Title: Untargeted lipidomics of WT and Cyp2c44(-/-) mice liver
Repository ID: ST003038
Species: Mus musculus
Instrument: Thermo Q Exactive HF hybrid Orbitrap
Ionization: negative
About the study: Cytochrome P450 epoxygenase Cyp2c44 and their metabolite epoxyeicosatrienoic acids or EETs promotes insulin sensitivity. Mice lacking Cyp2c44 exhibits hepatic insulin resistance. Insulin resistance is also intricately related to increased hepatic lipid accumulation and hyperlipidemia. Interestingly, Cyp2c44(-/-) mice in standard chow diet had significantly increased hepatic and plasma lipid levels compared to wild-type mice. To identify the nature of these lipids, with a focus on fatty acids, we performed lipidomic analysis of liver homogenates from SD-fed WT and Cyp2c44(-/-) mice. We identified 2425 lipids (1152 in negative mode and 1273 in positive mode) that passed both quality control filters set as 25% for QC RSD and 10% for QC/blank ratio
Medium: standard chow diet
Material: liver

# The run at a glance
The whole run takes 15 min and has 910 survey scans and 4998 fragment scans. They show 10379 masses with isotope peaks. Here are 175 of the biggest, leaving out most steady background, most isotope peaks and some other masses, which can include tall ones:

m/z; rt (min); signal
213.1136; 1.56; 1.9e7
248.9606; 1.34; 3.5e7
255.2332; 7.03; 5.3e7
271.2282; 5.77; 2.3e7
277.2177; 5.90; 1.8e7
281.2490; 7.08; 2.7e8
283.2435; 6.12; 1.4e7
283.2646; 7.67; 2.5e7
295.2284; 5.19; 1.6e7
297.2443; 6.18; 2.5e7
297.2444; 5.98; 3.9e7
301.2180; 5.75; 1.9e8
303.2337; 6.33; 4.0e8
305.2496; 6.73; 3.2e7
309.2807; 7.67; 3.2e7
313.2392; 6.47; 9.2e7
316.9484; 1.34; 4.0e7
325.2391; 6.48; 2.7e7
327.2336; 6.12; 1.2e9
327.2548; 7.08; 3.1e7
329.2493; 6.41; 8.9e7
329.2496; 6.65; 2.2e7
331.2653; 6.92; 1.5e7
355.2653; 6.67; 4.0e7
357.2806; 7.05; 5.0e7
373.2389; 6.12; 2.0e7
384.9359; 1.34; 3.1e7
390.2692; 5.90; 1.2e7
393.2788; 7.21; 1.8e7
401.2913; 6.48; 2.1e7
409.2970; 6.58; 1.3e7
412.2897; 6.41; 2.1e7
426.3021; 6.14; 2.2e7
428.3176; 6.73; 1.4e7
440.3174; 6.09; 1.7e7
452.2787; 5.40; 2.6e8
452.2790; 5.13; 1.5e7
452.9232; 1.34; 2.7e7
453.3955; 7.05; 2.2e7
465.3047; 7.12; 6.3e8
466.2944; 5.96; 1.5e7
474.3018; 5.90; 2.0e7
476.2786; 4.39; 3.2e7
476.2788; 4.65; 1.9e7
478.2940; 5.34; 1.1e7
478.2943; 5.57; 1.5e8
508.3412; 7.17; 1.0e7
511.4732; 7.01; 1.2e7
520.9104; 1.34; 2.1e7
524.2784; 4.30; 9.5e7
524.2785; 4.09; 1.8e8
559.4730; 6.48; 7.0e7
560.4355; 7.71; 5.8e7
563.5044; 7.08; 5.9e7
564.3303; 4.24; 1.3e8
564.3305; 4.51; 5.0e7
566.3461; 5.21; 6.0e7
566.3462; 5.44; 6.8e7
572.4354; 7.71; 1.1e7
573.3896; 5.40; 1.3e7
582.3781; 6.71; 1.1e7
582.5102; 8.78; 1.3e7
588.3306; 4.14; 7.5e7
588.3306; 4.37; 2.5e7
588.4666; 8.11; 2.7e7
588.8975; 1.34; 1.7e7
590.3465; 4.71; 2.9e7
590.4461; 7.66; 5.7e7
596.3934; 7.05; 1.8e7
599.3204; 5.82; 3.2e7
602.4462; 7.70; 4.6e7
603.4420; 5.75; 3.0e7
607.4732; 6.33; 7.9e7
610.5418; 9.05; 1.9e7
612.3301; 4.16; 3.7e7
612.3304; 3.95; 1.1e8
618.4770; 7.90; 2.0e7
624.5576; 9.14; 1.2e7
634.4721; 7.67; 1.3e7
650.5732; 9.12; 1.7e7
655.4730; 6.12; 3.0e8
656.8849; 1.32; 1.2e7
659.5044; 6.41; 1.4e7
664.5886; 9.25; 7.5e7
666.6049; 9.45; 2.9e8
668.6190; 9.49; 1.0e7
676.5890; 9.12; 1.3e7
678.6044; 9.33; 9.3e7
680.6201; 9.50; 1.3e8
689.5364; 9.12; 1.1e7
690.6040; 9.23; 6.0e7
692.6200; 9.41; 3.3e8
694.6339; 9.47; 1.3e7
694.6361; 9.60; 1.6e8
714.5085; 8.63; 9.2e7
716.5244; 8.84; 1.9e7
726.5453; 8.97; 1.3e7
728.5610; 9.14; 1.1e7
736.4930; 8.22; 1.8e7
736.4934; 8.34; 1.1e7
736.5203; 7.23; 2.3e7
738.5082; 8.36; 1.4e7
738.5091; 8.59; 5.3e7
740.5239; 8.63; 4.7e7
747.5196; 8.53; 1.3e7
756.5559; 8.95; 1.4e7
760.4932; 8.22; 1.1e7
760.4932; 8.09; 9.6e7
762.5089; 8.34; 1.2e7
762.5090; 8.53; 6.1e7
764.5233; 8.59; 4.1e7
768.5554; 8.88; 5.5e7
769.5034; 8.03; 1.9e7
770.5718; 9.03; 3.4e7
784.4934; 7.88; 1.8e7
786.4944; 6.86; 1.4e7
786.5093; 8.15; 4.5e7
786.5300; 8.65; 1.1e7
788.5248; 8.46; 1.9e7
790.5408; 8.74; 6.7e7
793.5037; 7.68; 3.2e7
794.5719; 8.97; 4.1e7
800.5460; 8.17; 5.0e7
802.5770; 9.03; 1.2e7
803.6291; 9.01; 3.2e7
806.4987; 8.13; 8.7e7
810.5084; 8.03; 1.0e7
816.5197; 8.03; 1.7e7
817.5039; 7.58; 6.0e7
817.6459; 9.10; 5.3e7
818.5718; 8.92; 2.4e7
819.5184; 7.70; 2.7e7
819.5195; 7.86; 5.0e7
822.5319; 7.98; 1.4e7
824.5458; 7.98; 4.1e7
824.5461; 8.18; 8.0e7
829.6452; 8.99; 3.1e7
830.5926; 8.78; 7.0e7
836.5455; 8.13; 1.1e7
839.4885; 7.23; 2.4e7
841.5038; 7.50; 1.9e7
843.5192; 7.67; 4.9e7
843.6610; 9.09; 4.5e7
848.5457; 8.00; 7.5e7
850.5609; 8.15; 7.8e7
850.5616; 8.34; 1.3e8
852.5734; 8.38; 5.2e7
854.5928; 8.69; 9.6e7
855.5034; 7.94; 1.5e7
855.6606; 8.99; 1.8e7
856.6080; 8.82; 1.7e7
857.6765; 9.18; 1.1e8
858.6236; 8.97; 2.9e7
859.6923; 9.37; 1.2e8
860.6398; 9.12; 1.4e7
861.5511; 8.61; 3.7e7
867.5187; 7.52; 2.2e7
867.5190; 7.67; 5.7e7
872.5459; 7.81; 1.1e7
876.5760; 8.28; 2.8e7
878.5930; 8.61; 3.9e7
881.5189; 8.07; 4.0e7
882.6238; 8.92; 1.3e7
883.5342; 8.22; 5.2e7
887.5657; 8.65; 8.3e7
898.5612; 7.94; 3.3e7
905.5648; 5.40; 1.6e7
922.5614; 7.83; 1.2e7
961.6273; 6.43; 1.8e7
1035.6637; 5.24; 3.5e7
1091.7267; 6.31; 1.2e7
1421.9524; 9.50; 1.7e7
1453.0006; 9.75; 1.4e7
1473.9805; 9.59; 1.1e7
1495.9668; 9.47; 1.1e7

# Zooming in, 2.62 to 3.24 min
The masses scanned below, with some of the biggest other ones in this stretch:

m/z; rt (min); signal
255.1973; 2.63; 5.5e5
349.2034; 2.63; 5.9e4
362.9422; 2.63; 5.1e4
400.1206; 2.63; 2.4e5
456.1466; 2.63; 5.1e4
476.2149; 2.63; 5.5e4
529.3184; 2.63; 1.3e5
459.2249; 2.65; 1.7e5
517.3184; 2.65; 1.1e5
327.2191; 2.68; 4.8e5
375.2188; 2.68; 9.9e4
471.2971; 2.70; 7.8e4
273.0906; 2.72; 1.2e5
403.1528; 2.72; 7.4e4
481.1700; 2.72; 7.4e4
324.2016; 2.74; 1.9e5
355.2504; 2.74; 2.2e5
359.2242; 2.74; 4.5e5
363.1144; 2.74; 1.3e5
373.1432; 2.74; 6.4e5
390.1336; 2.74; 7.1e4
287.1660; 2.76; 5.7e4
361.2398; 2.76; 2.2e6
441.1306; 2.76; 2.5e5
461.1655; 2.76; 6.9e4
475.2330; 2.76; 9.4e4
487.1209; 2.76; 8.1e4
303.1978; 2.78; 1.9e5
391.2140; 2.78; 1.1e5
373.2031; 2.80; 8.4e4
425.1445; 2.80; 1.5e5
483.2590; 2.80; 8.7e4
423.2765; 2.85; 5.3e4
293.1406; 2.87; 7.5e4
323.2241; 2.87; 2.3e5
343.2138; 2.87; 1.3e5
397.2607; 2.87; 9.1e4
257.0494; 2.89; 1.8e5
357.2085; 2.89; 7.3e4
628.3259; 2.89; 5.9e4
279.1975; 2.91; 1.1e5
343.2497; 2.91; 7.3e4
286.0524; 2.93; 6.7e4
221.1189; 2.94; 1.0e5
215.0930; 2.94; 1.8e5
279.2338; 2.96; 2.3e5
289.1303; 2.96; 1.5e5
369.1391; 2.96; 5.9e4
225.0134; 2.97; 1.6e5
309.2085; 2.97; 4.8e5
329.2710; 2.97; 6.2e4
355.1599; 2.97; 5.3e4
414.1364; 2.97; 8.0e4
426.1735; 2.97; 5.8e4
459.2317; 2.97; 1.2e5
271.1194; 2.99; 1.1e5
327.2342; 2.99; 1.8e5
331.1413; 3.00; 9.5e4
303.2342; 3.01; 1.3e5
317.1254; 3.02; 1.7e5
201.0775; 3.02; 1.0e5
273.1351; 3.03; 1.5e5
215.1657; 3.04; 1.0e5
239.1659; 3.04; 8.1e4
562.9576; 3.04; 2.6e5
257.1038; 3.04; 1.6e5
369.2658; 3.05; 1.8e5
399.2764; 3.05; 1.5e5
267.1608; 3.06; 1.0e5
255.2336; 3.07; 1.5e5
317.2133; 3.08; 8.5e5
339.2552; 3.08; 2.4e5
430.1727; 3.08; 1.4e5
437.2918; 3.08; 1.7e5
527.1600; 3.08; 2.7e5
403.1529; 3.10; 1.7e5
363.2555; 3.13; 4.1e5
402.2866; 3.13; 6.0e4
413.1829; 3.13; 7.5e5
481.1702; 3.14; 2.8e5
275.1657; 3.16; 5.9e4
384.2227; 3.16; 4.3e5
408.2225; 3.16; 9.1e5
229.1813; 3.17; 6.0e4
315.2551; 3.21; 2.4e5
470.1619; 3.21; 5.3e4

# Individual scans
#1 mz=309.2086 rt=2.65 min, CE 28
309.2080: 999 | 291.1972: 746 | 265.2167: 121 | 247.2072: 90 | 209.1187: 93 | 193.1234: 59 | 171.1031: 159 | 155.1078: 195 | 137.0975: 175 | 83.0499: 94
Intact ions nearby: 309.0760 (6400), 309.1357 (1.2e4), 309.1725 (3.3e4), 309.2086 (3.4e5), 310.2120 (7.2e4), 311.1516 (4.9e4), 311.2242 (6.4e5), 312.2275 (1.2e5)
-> Ion formula C18H29O4-; adduct and structure open.
Peak assignments:
  309.2080 precursor
  291.1972 C18H27O3- loss of H2O
  265.2167 C17H29O2- loss of CO2
  247.2072 C17H27O- loss of CH2O3
  209.1187 C12H17O3-
  193.1234 C12H17O2-
  171.1031 C9H15O3-
  155.1078 C9H15O2-
  137.0975 C9H13O-
  83.0499 C5H7O-

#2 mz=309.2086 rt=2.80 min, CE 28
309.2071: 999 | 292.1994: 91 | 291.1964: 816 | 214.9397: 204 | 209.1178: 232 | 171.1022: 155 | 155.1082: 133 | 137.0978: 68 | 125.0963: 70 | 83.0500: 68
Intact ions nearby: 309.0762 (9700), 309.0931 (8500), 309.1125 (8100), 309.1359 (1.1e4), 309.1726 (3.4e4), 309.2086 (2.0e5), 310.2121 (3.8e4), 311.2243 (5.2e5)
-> C18H29O4-; most likely C18H30O4 as [M-H]-. No structure assigned.
Peak assignments:
  309.2071 precursor
  291.1964 C18H27O3- loss of H2O
  209.1178 C12H17O3-
  171.1022 C9H15O3-
  155.1082 C9H15O2-
  137.0978 C9H13O-
  83.0500 C5H7O-

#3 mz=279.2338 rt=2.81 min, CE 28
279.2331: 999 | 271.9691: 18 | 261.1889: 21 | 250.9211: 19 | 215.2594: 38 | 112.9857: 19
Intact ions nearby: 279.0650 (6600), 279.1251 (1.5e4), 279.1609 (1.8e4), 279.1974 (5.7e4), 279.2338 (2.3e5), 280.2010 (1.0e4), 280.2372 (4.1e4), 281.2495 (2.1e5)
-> Tentative composition C18H31O2-.

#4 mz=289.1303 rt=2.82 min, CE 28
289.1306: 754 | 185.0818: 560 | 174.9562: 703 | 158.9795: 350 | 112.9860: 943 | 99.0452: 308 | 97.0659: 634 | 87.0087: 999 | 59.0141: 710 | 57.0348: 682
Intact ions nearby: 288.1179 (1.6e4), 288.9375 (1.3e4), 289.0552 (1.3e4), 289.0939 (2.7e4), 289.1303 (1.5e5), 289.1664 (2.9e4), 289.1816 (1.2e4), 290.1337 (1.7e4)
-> Tentative composition C13H21O7-. This scan alone may not settle the call.
Peak assignments:
  289.1306 precursor
  185.0818 C9H13O4-
  99.0452 C5H7O2-
  97.0659 C6H9O-
  87.0087 C3H3O3-
  59.0141 C2H3O2-
  57.0348 C3H5O-

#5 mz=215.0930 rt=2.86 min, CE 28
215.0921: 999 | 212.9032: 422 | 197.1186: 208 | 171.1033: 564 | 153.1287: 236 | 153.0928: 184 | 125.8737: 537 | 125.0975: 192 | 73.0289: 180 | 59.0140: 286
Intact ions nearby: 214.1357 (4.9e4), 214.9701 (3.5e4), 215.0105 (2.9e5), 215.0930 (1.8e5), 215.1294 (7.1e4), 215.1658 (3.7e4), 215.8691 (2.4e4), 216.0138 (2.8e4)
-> Ion formula C10H15O5-; adduct and structure open. The spectrum may be mixed.

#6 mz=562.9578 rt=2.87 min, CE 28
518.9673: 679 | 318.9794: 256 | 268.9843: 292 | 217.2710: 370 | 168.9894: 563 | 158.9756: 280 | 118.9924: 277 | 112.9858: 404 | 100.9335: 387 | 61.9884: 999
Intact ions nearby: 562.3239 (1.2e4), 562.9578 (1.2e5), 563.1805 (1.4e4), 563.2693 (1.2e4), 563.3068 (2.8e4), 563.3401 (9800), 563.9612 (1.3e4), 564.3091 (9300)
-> Reads as inorganic or metal-containing ion.

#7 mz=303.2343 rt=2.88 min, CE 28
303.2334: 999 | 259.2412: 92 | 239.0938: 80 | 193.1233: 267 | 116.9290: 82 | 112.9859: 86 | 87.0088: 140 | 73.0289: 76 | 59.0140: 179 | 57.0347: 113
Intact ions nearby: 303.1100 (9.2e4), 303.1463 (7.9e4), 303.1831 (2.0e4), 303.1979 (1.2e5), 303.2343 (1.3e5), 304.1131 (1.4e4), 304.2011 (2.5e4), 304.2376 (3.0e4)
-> C20H31O2-; most likely C20H32O2 as [M-H]-. No structure assigned. This scan alone may not settle the call. The spectrum may be mixed.
Peak assignments:
  303.2334 precursor
  193.1233 C12H17O2-
  73.0289 C3H5O2-
  59.0140 C2H3O2-
  57.0347 C3H5O-

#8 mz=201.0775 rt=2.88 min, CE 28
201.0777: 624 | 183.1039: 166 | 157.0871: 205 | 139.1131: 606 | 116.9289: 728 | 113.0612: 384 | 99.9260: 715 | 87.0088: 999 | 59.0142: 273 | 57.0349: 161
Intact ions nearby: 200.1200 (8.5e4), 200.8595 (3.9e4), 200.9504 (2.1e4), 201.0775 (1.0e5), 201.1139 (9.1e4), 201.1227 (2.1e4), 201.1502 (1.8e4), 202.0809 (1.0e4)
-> Tentative composition C9H13O5-. This spectrum alone may not be enough to confirm it. The spectrum may be mixed.
Peak assignments:
  201.0777 precursor
  157.0871 C8H13O3- loss of CO2
  113.0612 C6H9O2- loss of C3H4O3
  87.0088 C3H3O3-
  59.0142 C2H3O2-
  57.0349 C3H5O-

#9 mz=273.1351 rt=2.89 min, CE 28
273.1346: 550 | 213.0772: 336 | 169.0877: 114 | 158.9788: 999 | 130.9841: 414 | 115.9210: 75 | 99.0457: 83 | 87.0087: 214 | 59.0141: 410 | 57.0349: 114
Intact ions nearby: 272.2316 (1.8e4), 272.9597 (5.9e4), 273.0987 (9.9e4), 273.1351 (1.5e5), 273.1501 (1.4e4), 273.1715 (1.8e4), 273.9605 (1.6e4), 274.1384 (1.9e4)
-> Tentative composition C13H21O6-. The spectrum may be mixed.

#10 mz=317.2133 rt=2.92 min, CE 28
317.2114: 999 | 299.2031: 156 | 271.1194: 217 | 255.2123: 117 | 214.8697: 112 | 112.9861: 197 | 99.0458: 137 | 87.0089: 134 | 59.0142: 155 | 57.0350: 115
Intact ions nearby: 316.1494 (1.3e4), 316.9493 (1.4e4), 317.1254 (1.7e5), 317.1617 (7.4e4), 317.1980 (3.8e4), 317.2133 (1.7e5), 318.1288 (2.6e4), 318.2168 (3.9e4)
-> Ion formula C20H29O3-; adduct and structure open. The spectrum may be mixed.
Peak assignments:
  317.2114 precursor
  299.2031 C20H27O2- loss of H2O
  255.2123 C19H27- loss of CH2O3
  99.0458 C5H7O2-
  87.0089 C3H3O3-
  59.0142 C2H3O2-
  57.0350 C3H5O-

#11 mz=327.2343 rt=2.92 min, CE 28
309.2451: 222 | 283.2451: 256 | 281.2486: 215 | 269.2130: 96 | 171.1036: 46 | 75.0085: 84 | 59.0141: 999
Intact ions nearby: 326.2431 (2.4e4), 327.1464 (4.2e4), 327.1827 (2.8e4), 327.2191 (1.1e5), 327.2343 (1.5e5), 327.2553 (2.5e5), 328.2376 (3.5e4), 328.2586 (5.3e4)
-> By mass alone: 75.0085 C2H3O3-, 59.0141 C2H3O2-. Ranked ion formulas (unconfirmed): C22H31O2-, score 0.10. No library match. The spectrum may be mixed.

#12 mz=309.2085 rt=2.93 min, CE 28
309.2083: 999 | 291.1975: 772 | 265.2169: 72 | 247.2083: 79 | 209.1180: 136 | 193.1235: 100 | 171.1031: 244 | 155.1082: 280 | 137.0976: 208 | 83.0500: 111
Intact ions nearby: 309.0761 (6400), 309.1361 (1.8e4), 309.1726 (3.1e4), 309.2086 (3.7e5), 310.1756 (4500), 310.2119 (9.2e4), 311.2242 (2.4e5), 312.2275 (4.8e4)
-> Ion formula C18H29O4-; adduct and structure open. Class: Fatty Acyls.
Peak assignments:
  309.2083 precursor
  291.1975 C18H27O3- loss of H2O
  265.2169 C17H29O2- loss of CO2
  209.1180 C12H17O3-
  193.1235 C12H17O2-
  171.1031 C9H15O3-
  155.1082 C9H15O2-
  137.0976 C9H13O-
  83.0500 C5H7O-

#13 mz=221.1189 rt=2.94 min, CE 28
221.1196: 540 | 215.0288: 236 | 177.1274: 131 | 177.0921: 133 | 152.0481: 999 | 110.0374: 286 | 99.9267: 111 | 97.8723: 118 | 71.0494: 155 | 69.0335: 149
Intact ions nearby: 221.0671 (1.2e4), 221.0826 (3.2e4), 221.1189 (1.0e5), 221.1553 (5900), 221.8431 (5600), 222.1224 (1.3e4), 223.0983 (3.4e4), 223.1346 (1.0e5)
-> Tentative composition C13H17O3-. This spectrum alone may not be enough to confirm it.
Peak assignments:
  221.1196 precursor
  177.0921 C11H13O2- loss of C2H4O
  152.0481 C8H8O3-•
  110.0374 C6H6O2-•
  71.0494 C4H7O-

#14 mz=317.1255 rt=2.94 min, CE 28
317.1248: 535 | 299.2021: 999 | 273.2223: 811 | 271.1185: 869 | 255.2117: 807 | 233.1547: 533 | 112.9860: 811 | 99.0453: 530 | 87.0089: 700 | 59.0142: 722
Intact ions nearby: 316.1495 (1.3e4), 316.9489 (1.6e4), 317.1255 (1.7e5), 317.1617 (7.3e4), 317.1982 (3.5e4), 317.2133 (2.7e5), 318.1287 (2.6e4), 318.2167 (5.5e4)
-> Tentative composition C14H21O8-. This scan alone may not settle the call. The spectrum may be mixed.

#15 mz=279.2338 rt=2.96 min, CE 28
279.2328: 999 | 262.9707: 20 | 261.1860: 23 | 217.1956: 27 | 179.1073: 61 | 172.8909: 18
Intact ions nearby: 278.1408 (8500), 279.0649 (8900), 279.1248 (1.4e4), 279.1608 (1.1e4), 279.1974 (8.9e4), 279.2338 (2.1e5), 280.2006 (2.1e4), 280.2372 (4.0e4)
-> Ion formula C18H31O2-; adduct and structure open.
Peak assignments:
  279.2328 precursor
  217.1956 C16H25- loss of C2H6O2
  179.1073 C11H15O2-

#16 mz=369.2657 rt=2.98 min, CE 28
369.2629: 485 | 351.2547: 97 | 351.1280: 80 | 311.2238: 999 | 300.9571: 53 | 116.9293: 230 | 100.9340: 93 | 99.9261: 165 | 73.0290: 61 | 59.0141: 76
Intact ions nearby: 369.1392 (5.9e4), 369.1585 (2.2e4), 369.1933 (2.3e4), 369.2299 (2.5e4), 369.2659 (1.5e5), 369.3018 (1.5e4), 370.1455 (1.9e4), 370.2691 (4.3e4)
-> Tentative composition C21H37O5-. This scan alone may not settle the call. The spectrum may be mixed.
Peak assignments:
  369.2629 precursor
  351.2547 C21H35O4- loss of H2O
  311.2238 C18H31O4- loss of C3H6O
  73.0290 C3H5O2-
  59.0141 C2H3O2-

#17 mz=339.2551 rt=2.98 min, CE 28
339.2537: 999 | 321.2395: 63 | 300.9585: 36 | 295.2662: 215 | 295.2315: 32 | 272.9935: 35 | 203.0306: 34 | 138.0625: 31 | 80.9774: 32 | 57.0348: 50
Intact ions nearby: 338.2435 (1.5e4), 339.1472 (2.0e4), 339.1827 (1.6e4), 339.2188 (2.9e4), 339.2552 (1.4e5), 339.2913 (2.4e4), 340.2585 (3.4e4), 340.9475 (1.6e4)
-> Ion formula C20H35O4-; adduct and structure open.

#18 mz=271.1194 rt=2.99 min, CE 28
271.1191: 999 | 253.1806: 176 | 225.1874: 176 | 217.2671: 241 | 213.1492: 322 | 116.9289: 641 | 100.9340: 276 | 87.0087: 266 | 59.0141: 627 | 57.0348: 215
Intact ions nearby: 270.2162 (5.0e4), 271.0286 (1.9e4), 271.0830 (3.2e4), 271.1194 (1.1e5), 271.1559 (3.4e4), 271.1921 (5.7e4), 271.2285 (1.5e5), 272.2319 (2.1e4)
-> Tentative composition C13H19O6-. The spectrum may be mixed.

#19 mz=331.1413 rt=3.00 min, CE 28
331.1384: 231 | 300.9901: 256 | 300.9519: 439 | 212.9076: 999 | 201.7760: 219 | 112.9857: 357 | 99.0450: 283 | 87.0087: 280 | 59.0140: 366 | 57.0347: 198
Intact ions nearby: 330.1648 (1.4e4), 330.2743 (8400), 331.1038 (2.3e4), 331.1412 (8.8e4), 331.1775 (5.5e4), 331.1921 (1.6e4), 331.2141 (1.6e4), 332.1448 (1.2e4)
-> By mass alone: 99.0450 C5H7O2-, 87.0087 C3H3O3-, 59.0140 C2H3O2-, 57.0347 C3H5O-. No confident formula. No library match. The spectrum may be mixed.

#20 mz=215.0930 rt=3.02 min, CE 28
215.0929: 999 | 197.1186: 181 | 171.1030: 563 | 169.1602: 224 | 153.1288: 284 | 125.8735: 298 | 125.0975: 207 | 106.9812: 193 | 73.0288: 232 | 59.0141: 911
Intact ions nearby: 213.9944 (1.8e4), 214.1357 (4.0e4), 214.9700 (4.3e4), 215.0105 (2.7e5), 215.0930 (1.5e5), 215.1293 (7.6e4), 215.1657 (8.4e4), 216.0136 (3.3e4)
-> Ion formula C10H15O5-; adduct and structure open.
Peak assignments:
  215.0929 precursor
  171.1030 C9H15O3- loss of CO2
  125.0975 C8H13O- loss of C2H2O4
  73.0288 C3H5O2-
  59.0141 C2H3O2-

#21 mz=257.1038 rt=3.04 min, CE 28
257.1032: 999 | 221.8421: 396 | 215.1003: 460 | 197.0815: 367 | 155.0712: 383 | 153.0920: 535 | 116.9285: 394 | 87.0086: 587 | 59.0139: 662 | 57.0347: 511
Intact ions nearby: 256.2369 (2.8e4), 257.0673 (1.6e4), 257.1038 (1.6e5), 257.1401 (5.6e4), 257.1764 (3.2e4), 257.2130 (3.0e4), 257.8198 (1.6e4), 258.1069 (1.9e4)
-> Ion formula C12H17O6-; adduct and structure open.
Peak assignments:
  257.1032 precursor
  197.0815 C10H13O4- loss of C2H4O2
  155.0712 C8H11O3-
  153.0920 C9H13O2-
  87.0086 C3H3O3-
  59.0139 C2H3O2-
  57.0347 C3H5O-

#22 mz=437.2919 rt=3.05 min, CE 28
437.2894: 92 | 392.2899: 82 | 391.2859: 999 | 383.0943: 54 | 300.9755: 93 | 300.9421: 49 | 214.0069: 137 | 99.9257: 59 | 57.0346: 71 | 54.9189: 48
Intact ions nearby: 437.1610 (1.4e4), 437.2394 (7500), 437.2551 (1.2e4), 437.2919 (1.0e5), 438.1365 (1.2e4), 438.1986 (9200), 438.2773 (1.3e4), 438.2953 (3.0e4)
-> Tentative composition C25H41O6-.
Peak assignments:
  437.2894 precursor
  391.2859 C24H39O4- loss of CH2O2
  57.0346 C3H5O-

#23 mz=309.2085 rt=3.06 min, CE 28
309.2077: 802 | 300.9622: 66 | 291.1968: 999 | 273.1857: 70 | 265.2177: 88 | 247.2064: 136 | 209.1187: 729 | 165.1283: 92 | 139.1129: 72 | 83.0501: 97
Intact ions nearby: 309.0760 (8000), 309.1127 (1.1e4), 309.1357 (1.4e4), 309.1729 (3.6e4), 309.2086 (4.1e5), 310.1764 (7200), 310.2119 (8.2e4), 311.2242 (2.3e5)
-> C18H29O4-; most likely C18H30O4 as [M-H]-. No structure assigned. Class: Fatty Acyls.
Peak assignments:
  309.2077 precursor
  291.1968 C18H27O3- loss of H2O
  273.1857 C18H25O2- loss of 2 H2O
  265.2177 C17H29O2- loss of CO2
  247.2064 C17H27O- loss of CH2O3
  209.1187 C12H17O3-
  165.1283 C11H17O-
  139.1129 C9H15O-
  83.0501 C5H7O-

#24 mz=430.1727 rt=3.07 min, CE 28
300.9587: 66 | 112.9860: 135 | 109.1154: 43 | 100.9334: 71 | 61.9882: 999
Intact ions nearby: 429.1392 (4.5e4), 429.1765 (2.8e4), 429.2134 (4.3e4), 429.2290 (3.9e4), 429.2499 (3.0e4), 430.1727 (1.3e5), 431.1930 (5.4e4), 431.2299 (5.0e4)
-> Tentative composition C19H28NO10-.

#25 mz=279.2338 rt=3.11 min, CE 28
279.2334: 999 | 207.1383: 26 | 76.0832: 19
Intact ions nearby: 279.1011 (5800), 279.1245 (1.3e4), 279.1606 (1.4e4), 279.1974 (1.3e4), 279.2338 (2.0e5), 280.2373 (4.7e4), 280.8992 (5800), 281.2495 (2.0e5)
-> Tentative composition C18H31O2-. This scan alone may not settle the call.

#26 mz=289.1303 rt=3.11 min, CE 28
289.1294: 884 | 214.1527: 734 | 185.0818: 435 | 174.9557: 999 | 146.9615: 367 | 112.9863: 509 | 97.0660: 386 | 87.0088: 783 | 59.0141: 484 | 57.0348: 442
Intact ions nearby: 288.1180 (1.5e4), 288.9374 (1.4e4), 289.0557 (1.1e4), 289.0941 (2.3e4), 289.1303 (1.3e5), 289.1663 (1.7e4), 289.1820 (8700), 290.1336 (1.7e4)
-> Tentative composition C13H21O7-. This spectrum alone may not be enough to confirm it.
Peak assignments:
  289.1294 precursor
  185.0818 C9H13O4-
  97.0660 C6H9O-
  87.0088 C3H3O3-
  59.0141 C2H3O2-
  57.0348 C3H5O-

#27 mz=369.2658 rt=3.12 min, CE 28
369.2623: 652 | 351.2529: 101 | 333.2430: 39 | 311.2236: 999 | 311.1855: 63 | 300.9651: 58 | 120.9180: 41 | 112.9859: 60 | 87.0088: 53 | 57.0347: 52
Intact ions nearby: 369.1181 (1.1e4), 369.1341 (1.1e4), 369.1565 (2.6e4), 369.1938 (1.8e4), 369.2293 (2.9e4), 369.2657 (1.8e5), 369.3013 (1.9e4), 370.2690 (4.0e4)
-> Ranked ion formulas (unconfirmed): C21H37O5-, score 0.86; C22H33N4O-, score 0.14. Under C21H37O5-: assigned product ions: 311.2236 C18H31O4-, 87.0088 C3H3O3-, 57.0347 C3H5O-. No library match.

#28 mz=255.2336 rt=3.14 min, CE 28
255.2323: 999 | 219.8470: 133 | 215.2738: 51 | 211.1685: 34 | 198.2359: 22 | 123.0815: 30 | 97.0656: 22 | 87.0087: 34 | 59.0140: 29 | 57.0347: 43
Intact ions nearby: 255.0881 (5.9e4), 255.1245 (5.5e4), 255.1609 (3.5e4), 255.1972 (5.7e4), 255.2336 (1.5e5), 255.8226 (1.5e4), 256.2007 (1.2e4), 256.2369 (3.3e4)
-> Ion formula C16H31O2-; adduct and structure open. The spectrum may be mixed.

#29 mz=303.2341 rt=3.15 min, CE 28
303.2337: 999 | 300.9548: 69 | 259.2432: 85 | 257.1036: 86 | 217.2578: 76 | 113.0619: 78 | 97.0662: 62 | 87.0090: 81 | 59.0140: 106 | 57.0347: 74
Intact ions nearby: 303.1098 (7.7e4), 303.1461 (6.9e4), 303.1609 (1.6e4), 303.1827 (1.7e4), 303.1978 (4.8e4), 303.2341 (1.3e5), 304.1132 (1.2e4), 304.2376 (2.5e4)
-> Tentative composition C20H31O2-. The spectrum may be mixed.

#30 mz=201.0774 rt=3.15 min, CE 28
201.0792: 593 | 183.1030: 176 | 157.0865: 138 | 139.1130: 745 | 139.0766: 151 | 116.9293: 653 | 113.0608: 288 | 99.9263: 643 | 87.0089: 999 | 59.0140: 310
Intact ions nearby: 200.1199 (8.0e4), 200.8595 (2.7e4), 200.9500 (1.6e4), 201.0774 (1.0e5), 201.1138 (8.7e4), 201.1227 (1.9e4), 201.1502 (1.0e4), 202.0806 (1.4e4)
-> Tentative composition C9H13O5-. This spectrum alone may not be enough to confirm it. The spectrum may be mixed.

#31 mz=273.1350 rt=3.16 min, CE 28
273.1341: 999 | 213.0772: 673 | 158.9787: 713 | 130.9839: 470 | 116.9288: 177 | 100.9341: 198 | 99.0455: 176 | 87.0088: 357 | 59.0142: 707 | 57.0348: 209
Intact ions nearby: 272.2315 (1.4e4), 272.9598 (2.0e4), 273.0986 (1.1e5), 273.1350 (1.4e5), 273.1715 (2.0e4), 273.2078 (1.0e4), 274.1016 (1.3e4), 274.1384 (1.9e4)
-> Ion formula C13H21O6-; adduct and structure open. This scan alone may not settle the call. The spectrum may be mixed.

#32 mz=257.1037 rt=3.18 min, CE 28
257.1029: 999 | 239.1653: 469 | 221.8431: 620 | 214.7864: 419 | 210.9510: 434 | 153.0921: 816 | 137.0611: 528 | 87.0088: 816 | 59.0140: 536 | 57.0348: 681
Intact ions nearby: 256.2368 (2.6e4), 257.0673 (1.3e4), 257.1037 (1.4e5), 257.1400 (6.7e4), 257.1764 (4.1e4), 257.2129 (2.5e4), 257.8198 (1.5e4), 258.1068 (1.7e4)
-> Ion formula C12H17O6-; adduct and structure open.
Peak assignments:
  257.1029 precursor
  153.0921 C9H13O2-
  137.0611 C8H9O2-
  87.0088 C3H3O3-
  59.0140 C2H3O2-
  57.0348 C3H5O-

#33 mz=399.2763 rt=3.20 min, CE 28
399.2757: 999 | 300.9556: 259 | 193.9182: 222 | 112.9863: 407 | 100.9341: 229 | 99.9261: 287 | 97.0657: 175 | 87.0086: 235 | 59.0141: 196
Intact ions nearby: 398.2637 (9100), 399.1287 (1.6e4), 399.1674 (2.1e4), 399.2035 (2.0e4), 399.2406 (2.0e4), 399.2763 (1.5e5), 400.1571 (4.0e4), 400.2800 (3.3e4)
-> Tentative composition C22H39O6-. This ion alone may not settle the call.

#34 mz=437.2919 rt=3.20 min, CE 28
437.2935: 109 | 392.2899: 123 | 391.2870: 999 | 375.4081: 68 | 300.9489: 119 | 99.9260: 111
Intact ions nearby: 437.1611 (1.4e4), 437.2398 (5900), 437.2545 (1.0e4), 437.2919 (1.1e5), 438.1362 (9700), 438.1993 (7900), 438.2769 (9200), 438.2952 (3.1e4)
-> Ion formula C25H41O6-; adduct and structure open.
Peak assignments:
  437.2935 precursor
  391.2870 C24H39O4- loss of CH2O2

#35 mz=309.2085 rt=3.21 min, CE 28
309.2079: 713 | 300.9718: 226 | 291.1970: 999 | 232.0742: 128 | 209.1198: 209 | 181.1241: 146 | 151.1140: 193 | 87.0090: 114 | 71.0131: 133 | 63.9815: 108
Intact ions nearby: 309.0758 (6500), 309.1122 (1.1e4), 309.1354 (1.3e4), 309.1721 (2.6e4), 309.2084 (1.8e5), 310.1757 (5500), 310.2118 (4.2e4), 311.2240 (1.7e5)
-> Tentative composition C18H29O4-.
Peak assignments:
  309.2079 precursor
  291.1970 C18H27O3- loss of H2O
  181.1241 C11H17O2-
  151.1140 C10H15O-
  87.0090 C3H3O3-
  71.0131 C3H3O2-

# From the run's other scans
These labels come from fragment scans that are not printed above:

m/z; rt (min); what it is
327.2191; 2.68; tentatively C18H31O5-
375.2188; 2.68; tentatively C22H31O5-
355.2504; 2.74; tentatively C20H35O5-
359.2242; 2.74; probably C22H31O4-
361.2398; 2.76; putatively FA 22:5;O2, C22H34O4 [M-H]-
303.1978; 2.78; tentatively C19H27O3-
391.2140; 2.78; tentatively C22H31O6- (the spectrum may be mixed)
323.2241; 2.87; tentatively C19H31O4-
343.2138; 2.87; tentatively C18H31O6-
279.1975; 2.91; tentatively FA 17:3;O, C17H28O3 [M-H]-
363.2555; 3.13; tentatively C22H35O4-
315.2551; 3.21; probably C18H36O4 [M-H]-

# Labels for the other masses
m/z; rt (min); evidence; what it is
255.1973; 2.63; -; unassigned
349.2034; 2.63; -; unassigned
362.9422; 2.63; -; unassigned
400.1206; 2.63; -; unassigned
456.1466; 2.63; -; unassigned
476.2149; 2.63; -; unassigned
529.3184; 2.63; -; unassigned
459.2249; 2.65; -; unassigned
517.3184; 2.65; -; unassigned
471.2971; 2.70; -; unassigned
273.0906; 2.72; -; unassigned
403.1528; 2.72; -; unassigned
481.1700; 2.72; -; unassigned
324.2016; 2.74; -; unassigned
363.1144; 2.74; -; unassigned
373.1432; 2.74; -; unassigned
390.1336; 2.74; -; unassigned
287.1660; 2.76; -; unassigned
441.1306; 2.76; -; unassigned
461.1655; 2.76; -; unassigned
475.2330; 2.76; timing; probably [M+CF3COO]- of the molecule that gives 361.2398 (putatively FA 22:5;O2)
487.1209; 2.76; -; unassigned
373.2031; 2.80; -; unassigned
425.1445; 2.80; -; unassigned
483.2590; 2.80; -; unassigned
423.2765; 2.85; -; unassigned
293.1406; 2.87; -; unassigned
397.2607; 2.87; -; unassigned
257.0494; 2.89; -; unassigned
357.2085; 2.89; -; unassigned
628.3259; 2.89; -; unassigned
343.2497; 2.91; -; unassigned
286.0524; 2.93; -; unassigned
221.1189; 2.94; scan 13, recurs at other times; tentatively C13H17O3- (perhaps background, or a peak's tail)
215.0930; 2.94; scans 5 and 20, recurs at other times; probably C10H15O5- (the spectrum may be mixed) (perhaps background, or a peak's tail)
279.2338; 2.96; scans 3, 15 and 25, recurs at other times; tentatively C18H31O2- (perhaps background, or a peak's tail)
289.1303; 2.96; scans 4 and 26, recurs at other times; tentatively C13H21O7- (perhaps background, or a peak's tail)
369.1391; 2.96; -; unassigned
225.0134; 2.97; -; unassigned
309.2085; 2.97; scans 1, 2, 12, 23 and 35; probably C18H30O4 [M-H]-
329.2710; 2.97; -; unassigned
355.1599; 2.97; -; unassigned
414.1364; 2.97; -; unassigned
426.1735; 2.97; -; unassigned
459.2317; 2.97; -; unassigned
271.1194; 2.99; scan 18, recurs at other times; tentatively C13H19O6- (the spectrum may be mixed) (perhaps background, or a peak's tail)
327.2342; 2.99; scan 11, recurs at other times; unassigned (perhaps background, or a peak's tail)
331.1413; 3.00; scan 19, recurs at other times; unassigned (perhaps background, or a peak's tail)
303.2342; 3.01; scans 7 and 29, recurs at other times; probably C20H32O2 [M-H]- (the spectrum may be mixed) (perhaps background, or a peak's tail)
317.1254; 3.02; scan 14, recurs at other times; tentatively C14H21O8- (the spectrum may be mixed) (perhaps background, or a peak's tail)
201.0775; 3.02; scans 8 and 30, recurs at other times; tentatively C9H13O5- (the spectrum may be mixed) (perhaps background, or a peak's tail)
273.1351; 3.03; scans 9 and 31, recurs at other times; tentatively C13H21O6- (the spectrum may be mixed) (perhaps background, or a peak's tail)
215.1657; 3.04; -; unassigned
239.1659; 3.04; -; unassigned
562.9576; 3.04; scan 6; probably an inorganic or metal-containing ion
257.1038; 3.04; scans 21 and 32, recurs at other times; C12H17O6- (perhaps background, or a peak's tail)
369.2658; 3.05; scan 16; tentatively C21H37O5- (the spectrum may be mixed)
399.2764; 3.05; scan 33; tentatively C22H39O6-
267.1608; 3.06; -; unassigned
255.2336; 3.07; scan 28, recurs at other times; probably C16H31O2- (the spectrum may be mixed) (perhaps background, or a peak's tail)
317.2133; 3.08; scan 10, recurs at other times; C20H29O3- (the spectrum may be mixed) (perhaps background, or a peak's tail)
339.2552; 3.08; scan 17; probably C20H35O4-
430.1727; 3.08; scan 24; tentatively C19H28NO10-
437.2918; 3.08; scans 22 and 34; tentatively C25H41O6-
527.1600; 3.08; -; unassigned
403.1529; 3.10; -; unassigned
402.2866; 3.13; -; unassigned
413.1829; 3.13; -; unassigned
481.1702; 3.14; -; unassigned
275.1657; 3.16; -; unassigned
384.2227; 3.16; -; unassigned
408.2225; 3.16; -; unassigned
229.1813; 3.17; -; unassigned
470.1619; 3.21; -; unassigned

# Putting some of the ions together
- At 2.76 min, 2 masses probably come from one molecule, putatively FA 22:5;O2 (C22H34O4): 361.2398 [M-H]- and 475.2330 [M+CF3COO]-.